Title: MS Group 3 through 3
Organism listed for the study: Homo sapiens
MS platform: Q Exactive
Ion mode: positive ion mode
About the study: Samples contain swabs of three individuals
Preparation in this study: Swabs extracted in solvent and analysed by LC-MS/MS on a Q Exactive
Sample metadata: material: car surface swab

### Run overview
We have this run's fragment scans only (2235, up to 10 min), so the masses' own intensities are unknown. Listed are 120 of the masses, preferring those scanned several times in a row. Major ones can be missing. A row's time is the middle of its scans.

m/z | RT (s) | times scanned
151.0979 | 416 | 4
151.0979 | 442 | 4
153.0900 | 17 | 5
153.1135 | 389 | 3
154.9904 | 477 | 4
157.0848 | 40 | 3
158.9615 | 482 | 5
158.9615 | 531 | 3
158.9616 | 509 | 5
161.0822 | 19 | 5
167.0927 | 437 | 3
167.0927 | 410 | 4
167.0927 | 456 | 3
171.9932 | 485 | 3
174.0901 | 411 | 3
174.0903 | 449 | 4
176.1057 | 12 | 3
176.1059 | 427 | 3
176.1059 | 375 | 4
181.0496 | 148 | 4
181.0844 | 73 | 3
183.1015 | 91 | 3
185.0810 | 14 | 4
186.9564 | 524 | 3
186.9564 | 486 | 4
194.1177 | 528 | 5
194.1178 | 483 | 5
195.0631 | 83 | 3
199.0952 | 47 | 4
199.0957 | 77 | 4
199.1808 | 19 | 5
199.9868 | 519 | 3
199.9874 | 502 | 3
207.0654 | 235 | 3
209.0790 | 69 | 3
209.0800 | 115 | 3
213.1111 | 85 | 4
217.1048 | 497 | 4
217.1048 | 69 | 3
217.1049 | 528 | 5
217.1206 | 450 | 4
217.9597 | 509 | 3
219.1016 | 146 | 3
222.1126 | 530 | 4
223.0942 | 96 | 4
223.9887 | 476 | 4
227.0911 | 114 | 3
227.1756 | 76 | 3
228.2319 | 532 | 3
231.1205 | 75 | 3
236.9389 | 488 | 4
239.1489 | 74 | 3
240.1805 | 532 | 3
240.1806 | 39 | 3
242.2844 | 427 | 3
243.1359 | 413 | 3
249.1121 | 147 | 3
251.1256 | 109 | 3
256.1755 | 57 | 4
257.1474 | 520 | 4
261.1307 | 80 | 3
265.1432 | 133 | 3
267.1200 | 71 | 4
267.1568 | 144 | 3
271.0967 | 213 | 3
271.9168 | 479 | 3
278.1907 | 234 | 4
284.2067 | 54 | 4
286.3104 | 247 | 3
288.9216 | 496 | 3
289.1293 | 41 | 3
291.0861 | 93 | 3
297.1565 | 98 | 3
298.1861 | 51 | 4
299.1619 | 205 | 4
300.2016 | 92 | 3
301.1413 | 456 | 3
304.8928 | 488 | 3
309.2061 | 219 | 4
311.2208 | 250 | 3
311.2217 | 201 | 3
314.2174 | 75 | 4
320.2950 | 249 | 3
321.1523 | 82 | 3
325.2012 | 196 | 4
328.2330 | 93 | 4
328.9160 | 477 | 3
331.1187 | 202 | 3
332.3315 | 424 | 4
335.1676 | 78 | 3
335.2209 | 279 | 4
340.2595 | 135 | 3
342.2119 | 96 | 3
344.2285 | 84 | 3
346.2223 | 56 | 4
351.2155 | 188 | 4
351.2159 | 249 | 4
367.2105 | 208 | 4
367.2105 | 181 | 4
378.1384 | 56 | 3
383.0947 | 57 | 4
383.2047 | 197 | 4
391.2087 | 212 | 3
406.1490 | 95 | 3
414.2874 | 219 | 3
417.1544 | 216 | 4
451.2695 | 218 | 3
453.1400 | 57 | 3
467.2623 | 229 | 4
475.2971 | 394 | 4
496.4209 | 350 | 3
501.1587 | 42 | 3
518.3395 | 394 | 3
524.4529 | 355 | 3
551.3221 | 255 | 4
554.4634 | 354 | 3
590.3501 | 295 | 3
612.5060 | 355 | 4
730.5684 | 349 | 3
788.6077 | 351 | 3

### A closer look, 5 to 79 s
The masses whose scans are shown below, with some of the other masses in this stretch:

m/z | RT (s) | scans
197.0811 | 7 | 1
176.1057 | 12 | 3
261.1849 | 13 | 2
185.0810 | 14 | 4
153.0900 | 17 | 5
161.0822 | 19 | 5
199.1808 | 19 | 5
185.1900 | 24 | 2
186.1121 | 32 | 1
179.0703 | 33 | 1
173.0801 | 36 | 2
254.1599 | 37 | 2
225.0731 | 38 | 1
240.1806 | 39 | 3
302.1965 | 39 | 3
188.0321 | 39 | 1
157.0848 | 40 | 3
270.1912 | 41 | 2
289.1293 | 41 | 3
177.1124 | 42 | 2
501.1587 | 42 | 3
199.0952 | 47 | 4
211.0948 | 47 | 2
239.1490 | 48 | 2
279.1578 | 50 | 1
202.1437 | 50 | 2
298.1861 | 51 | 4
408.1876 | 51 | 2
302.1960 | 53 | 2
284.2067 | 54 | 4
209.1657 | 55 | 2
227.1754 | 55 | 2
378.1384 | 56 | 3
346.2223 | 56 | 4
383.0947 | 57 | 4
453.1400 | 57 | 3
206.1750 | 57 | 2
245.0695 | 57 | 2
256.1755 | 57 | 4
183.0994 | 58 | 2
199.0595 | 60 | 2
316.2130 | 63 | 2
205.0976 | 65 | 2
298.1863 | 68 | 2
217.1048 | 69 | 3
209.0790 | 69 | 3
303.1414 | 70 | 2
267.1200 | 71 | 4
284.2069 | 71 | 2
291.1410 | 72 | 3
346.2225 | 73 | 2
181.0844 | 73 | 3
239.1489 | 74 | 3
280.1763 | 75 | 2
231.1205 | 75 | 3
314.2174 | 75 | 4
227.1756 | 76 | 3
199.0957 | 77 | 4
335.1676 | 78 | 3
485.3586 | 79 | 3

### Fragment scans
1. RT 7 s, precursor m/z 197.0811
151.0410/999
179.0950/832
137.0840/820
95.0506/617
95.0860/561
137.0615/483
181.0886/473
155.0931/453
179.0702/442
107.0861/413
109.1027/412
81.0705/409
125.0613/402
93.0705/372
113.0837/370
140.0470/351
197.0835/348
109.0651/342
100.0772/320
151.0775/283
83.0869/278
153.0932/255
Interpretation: C10H13O4+; most likely C10H12O4 as [M+H]+. No structure assigned. Some main peaks are unassigned, so the spectrum may be mixed.

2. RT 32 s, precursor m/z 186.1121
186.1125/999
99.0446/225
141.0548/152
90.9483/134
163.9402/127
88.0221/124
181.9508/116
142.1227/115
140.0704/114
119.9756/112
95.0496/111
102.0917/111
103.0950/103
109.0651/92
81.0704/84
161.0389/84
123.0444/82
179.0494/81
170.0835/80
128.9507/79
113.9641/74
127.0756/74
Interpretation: Tentative composition C9H16NO3+. This ion alone may not settle the call.
Assigned peaks:
186.1125 = C9H16NO3+ (precursor)
141.0548 = C7H9O3+
127.0756 = C7H11O2+
123.0444 = C7H7O2+
109.0651 = C7H9O+
99.0446 = C5H7O2+
95.0496 = C6H7O+
81.0704 = C6H9+

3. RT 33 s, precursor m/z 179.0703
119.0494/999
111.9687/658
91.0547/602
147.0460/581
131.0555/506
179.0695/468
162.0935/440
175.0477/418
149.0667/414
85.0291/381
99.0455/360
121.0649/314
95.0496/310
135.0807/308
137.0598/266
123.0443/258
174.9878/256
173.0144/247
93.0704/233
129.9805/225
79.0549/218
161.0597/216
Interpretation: The ion is C10H11O3+.

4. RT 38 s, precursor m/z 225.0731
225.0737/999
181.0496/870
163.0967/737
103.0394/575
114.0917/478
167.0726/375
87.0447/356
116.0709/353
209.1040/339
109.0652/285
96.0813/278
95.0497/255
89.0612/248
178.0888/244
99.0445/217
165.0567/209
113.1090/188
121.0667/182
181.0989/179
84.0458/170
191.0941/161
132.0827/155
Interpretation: Tentative composition C9H14NaO5+. This ion alone may not settle the call. Some main peaks are unassigned, so the spectrum may be mixed.

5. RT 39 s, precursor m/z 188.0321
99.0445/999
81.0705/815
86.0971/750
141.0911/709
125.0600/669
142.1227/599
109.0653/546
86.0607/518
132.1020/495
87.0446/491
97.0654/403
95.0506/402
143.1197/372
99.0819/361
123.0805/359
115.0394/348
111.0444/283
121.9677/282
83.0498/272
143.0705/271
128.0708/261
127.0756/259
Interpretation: By mass alone: 115.0394 C5H7O3+, 111.0444 C6H7O2+.

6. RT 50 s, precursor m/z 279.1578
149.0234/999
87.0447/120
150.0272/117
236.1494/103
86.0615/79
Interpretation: Tentative composition C16H23O4+. Likely class: Benzene and substituted derivatives.
Assigned peaks:
149.0234 = C8H5O3+
87.0447 = C4H7O2+

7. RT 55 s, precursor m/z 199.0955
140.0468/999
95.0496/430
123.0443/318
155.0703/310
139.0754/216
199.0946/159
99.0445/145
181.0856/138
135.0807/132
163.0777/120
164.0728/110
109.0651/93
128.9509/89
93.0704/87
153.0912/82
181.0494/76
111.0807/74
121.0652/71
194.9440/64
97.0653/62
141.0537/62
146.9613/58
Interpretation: Tentative composition C10H15O4+. This scan alone may not settle the call.
Assigned peaks:
199.0946 = C10H15O4+ (precursor)
181.0856 = C10H13O3+
155.0703 = C8H11O3+
153.0912 = C9H13O2+
140.0468 = C7H8O3+•
139.0754 = C8H11O2+
135.0807 = C9H11O+
123.0443 = C7H7O2+
121.0652 = C8H9O+
111.0807 = C7H11O+
109.0651 = C7H9O+
99.0445 = C5H7O2+
97.0653 = C6H9O+
95.0496 = C6H7O+
93.0704 = C7H9+

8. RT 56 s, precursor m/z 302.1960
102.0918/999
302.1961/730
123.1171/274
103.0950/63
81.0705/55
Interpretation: Tentatively CC1(C)CC(OC(=O)CCC(=O)O)CC(C)(C)N1CCO (C15H27NO5, [M+H]+).
Structure candidates for C15H27NO5 [M+H]+, most likely first:
CC1(C)CC(OC(=O)CCC(=O)O)CC(C)(C)N1CCO, p=0.66
CC1(C)CC(O)CC(C)(C)N1CCOC(=O)CCC(=O)O, p=0.05
CCON1C(C)(C)CC(OC(=O)CCC(=O)O)CC1(C)C, p=0.04
CC(O)N1C(C)(C)CC(OC(=O)CCC(=O)O)CC1(C)C, p=0.03
something else, p=0.22
Assigned peaks:
302.1961 = C15H28NO5+ (precursor)
123.1171 = C9H15+
102.0918 = C5H12NO+
81.0705 = C6H9+

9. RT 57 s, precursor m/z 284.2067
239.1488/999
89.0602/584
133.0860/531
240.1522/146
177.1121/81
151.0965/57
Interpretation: Tentatively 3,6,9,12,15-Pentaoxaheptadecan-1-ol, CCOCCOCCOCCOCCOCCO (C12H26O6, [M+NH4]+). Likely class: Organooxygen compounds.
Structure candidates for C12H26O6 [M+NH4]+, most likely first:
3,6,9,12,15-Pentaoxaheptadecan-1-ol, CCOCCOCCOCCOCCOCCO, p=0.55
something else, p=0.45
Assigned peaks:
239.1488 = C10H23O6+
151.0965 = C6H15O4+
89.0602 = C4H9O2+

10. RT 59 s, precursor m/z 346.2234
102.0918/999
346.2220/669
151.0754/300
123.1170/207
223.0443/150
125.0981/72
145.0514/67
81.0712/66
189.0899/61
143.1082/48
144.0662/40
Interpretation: Tentative composition C17H32NO6+. This scan alone may not settle the call.
Structure candidates for C17H31NO6 [M+H]+, most likely first:
CC1(C)CC(OC(=O)CCC(=O)OCCO)CC(C)(C)N1CCO (in silico), p=0.09
CC1(C)CC(OCCOC(=O)CCC(=O)O)CC(C)(C)N1CCO (in silico), p=0.03
something else, p=0.88
Assigned peaks:
346.2220 = C17H32NO6+ (precursor)
151.0754 = C9H11O2+
144.0662 = C6H10NO3+
123.1170 = C9H15+
102.0918 = C5H12NO+

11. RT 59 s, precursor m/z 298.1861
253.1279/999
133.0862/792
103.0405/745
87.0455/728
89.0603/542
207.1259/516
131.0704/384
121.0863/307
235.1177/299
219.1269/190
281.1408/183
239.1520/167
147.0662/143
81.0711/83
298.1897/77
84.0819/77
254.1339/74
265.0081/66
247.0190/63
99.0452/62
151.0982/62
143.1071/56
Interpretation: Tentative composition C12H28NO7+.
Assigned peaks:
298.1897 = C12H28NO7+ (precursor)
253.1279 = C10H21O7+
235.1177 = C10H19O6+
207.1259 = C12H17NO2+•
147.0662 = C6H11O4+
143.1071 = C8H15O2+
131.0704 = C6H11O3+
121.0863 = C5H13O3+
89.0603 = C4H9O2+

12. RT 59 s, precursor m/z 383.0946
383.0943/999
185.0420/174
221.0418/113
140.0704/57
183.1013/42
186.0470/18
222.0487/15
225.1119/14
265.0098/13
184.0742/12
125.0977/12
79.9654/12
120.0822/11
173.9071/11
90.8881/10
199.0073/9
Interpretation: C15H20NaO10+; most likely C15H20O10 as [M+Na]+. No structure assigned.
Structure candidates for C15H20O10 [M+Na]+, most likely first:
Benzoic acid + 1O, 2MeO, O-Hex, COc1cc(C(=O)OC2OC(CO)C(O)C(O)C2O)cc(OC)c1O, p=0.11
Glucosyringic acid, COc1cc(C(=O)O)cc(OC)c1OC1OC(CO)C(O)C(O)C1O, p=0.10
COc1cc(C(=O)OC2OC(CO)C(O)C(O)C2O)cc(O)c1OC, p=0.06
something else, p=0.73
Assigned peaks:
383.0943 = C15H20NaO10+ (precursor)
225.1119 = C12H17O4+
221.0418 = C9H10NaO5+
185.0420 = C6H10NaO5+
183.1013 = C10H15O3+

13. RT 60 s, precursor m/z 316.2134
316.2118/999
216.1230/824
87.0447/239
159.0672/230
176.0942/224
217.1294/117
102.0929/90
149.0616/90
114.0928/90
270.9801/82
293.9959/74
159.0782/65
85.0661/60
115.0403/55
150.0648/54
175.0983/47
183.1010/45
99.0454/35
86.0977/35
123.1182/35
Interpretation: Tentative composition C16H30NO5+. This scan alone may not settle the call.
Structure candidates for C16H29NO5 [M+H]+, most likely first:
COC(=O)CCC(=O)OCCN1C(C)(C)CC(O)CC1(C)C, p=0.15
C=C(CC(=O)OC)OOCCN1C(C)(C)CC(O)CC1(C)C, p=0.13
COC(=O)CCC(=O)OCCN1C(C)(C)CCC(O)C1(C)C, p=0.03
something else, p=0.69
Assigned peaks:
316.2118 = C16H30NO5+ (precursor)
216.1230 = C10H18NO4+
183.1010 = C10H15O3+
159.0672 = C10H9NO+•
87.0447 = C4H7O2+

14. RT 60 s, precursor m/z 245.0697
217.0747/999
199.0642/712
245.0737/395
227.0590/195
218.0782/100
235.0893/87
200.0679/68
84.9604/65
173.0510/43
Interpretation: Likely metal adduct ion.

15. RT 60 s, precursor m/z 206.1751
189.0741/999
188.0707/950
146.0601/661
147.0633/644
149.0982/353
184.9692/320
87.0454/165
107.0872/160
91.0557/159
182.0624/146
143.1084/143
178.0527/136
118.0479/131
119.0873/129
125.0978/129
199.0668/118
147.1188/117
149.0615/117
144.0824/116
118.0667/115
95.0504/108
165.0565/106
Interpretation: Tentative composition C10H24NO3+. Some main peaks are unassigned, so the spectrum may be mixed.

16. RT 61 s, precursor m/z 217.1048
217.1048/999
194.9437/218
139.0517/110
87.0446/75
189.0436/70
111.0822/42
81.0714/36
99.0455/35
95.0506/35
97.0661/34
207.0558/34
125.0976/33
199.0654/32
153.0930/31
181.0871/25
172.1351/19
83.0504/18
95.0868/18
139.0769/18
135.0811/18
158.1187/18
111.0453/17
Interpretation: Likely inorganic or metal-containing ion. This scan alone may not settle the call.

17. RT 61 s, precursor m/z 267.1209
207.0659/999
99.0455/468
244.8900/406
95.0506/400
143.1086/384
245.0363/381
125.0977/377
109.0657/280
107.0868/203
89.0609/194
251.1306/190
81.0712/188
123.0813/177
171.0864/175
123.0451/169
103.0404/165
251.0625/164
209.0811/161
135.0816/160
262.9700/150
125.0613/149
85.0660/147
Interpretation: By mass alone: 123.0813 C8H11O+.

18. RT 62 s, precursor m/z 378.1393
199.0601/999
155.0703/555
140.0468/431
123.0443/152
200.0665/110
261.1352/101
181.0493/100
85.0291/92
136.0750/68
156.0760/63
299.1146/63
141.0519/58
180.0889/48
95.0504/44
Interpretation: Comes out with scan 12, and the two masses fit one molecule, C15H20O10, as [M+Na]+ there and [M+NH4]+ here. [M+NH4]+ of C15H20O10: Glucosyringic acid, COc1cc(C(=O)O)cc(OC)c1OC1OC(CO)C(O)C(O)C1O, or an isomer much like it. Likely class: Tannins.
Structure candidates for C15H20O10 [M+NH4]+, most likely first:
Glucosyringic acid, COc1cc(C(=O)O)cc(OC)c1OC1OC(CO)C(O)C(O)C1O, p=0.40
Benzoic acid + 1O, 2MeO, O-Hex, COc1cc(C(=O)OC2OC(CO)C(O)C(O)C2O)cc(OC)c1O, p=0.12
something else, p=0.48
Assigned peaks:
199.0601 = C9H11O5+
181.0493 = C9H9O4+
155.0703 = C8H11O3+
140.0468 = C7H8O3+•
123.0443 = C7H7O2+
85.0291 = C4H5O2+

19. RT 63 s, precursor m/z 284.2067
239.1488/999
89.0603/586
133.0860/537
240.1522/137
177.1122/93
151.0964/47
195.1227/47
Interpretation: Tentatively 3,6,9,12,15-Pentaoxaheptadecan-1-ol, CCOCCOCCOCCOCCOCCO (C12H26O6, [M+NH4]+). Likely class: Organooxygen compounds.
Structure candidates for C12H26O6 [M+NH4]+, most likely first:
3,6,9,12,15-Pentaoxaheptadecan-1-ol, CCOCCOCCOCCOCCOCCO, p=0.55
something else, p=0.45
Assigned peaks:
239.1488 = C10H23O6+
195.1227 = C8H19O5+
151.0964 = C6H15O4+
89.0603 = C4H9O2+

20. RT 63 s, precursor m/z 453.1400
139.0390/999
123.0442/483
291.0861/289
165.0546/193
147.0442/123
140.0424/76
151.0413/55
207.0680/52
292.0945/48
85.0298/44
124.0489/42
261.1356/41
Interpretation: Tentatively Catechin 7-O-glucopyranoside, OCC1OC(Oc2cc(O)c3c(c2)OC(c2ccc(O)c(O)c2)C(O)C3)C(O)C(O)C1O or a related isomer (C21H24O11, [M+H]+). Likely class: Flavonoids.
Assigned peaks:
291.0861 = C15H15O6+
165.0546 = C9H9O3+
147.0442 = C9H7O2+
139.0390 = C7H7O3+
123.0442 = C7H7O2+

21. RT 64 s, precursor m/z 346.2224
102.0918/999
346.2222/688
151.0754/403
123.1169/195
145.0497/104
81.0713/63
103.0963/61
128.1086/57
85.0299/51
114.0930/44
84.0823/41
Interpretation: C17H32NO6+; most likely C17H31NO6 as [M+H]+. No structure assigned. This scan alone may not settle the call.
Structure candidates for C17H31NO6 [M+H]+, most likely first:
CC1(C)CC(OC(=O)CCC(=O)OCCO)CC(C)(C)N1CCO (in silico), p=0.14
CC1(C)CC(OCCOC(=O)CCC(=O)O)CC(C)(C)N1CCO (in silico), p=0.05
something else, p=0.81
Assigned peaks:
346.2222 = C17H32NO6+ (precursor)
151.0754 = C9H11O2+
145.0497 = C6H9O4+
123.1169 = C9H15+
102.0918 = C5H12NO+

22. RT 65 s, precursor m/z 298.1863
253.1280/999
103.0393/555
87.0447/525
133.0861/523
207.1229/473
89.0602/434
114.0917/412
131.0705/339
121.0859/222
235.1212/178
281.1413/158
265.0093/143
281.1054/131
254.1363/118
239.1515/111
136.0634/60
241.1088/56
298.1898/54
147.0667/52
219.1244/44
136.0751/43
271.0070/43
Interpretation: The ion is C12H28NO7+. This scan alone may not settle the call.
Assigned peaks:
298.1898 = C12H28NO7+ (precursor)
253.1280 = C10H21O7+
207.1229 = C9H19O5+
131.0705 = C6H11O3+
121.0859 = C5H13O3+
103.0393 = C4H7O3+
89.0602 = C4H9O2+
87.0447 = C4H7O2+

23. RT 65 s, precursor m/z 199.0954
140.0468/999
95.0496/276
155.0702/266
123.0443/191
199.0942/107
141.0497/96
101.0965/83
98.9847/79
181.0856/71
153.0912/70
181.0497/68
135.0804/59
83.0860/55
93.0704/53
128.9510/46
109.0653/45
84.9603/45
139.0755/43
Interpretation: Tentative composition C10H15O4+. This scan alone may not settle the call.
Assigned peaks:
181.0856 = C10H13O3+
155.0702 = C8H11O3+
153.0912 = C9H13O2+
140.0468 = C7H8O3+•
139.0755 = C8H11O2+
135.0804 = C9H11O+
123.0443 = C7H7O2+
109.0653 = C7H9O+
101.0965 = C6H13O+
95.0496 = C6H7O+
93.0704 = C7H9+
83.0860 = C6H11+

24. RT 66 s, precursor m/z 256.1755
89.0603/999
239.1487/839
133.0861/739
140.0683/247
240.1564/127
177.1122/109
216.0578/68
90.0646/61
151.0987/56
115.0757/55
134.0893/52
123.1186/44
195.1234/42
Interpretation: [M+NH4]+ of C10H22O6, probably pentaethylene glycol, OCCOCCOCCOCCOCCO. Likely class: Organooxygen compounds.
Structure candidates for C10H22O6 [M+NH4]+, most likely first:
pentaethylene glycol, OCCOCCOCCOCCOCCO, p=0.81
something else, p=0.19
Assigned peaks:
239.1487 = C10H23O6+
195.1234 = C8H19O5+ (*OCCOCCOCCOCCO)
177.1122 = C8H17O4+ (*CCOCCOCCOCCO)
115.0757 = C6H11O2+
89.0603 = C4H9O2+ (*CCOCCO)

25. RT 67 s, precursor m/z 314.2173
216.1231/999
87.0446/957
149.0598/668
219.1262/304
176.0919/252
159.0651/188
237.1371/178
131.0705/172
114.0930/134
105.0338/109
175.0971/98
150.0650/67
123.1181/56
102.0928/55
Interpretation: Tentative composition C13H32NO7+. This spectrum alone may not be enough to confirm it.
Assigned peaks:
216.1231 = C10H18NO4+
159.0651 = C7H11O4+
149.0598 = C9H9O2+
131.0705 = C6H11O3+
105.0338 = C7H5O+
87.0446 = C4H7O2+

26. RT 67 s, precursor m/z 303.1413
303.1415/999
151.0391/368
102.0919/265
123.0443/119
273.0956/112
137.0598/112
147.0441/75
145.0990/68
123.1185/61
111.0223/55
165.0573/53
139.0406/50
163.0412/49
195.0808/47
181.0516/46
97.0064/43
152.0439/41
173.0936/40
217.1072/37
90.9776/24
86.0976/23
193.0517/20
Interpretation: C12H24NaO7+; most likely C12H24O7 as [M+Na]+. No structure assigned. This ion alone may not settle the call.
Assigned peaks:
303.1415 = C12H24NaO7+ (precursor)
273.0956 = C10H18NaO7+
217.1072 = C10H17O5+
151.0391 = C8H7O3+
147.0441 = C9H7O2+
137.0598 = C8H9O2+
123.0443 = C7H7O2+

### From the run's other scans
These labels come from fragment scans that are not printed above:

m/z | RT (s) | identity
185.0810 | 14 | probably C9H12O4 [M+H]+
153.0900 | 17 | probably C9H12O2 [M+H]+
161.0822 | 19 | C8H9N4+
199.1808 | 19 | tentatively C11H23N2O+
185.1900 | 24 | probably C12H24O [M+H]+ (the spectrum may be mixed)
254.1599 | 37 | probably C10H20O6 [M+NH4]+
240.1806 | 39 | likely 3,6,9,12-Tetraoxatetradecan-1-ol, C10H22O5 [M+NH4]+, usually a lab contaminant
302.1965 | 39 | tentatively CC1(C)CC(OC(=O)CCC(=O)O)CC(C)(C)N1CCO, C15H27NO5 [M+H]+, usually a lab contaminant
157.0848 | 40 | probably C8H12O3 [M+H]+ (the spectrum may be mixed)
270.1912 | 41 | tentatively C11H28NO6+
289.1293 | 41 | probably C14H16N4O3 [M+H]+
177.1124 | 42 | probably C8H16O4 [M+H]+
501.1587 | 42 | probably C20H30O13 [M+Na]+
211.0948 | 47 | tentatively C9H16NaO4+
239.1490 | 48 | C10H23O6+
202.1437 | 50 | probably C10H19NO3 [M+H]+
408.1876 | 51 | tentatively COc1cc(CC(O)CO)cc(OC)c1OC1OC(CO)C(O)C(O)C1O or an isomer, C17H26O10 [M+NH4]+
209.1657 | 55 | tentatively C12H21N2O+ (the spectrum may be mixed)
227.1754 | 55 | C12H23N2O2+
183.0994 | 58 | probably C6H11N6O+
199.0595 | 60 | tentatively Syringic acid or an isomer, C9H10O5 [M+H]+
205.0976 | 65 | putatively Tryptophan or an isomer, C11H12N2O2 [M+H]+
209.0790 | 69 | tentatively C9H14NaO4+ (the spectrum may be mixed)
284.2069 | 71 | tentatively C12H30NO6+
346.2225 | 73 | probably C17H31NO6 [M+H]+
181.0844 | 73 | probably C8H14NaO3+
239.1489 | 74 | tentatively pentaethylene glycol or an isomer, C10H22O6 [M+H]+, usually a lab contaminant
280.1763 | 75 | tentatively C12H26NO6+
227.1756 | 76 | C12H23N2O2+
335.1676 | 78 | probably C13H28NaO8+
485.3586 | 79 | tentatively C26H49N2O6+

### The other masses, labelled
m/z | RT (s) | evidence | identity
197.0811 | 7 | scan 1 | probably C10H12O4 [M+H]+ (the spectrum may be mixed)
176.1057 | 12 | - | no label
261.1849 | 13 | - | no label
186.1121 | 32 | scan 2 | tentatively C9H16NO3+
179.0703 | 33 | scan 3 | probably C10H11O3+
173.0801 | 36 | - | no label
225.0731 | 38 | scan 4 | tentatively C9H14NaO5+ (the spectrum may be mixed)
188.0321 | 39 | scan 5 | no label
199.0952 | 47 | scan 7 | tentatively C10H15O4+
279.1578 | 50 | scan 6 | tentatively C16H23O4+
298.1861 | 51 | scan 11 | tentatively C12H28NO7+
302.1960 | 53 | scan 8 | tentatively CC1(C)CC(OC(=O)CCC(=O)O)CC(C)(C)N1CCO, C15H27NO5 [M+H]+, usually a lab contaminant
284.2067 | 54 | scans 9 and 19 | tentatively 3,6,9,12,15-Pentaoxaheptadecan-1-ol, C12H26O6 [M+NH4]+, usually a lab contaminant
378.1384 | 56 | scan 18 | Glucosyringic acid or an isomer, C15H20O10 [M+NH4]+
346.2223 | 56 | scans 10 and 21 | probably C17H31NO6 [M+H]+
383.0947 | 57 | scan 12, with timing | probably [M+Na]+ of the molecule that gives 378.1384 (Glucosyringic acid or an isomer)
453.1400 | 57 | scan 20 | tentatively Catechin 7-O-glucopyranoside or an isomer, C21H24O11 [M+H]+
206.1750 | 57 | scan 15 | tentatively C10H24NO3+ (the spectrum may be mixed)
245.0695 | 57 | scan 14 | probably a metal adduct ion
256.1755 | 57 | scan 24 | likely pentaethylene glycol, C10H22O6 [M+NH4]+, usually a lab contaminant
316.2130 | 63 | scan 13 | tentatively C16H30NO5+
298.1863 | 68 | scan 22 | probably C12H28NO7+
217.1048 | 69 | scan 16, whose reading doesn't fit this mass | no label
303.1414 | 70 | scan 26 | probably C12H24O7 [M+Na]+
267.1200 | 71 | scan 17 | no label
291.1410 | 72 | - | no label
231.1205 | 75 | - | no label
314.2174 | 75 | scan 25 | tentatively C13H32NO7+
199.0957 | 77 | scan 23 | tentatively C10H15O4+

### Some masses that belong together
- At 56 s, 2 masses probably come from one molecule, Glucosyringic acid or an isomer (C15H20O10): 378.1384 [M+NH4]+ and 383.0947 [M+Na]+.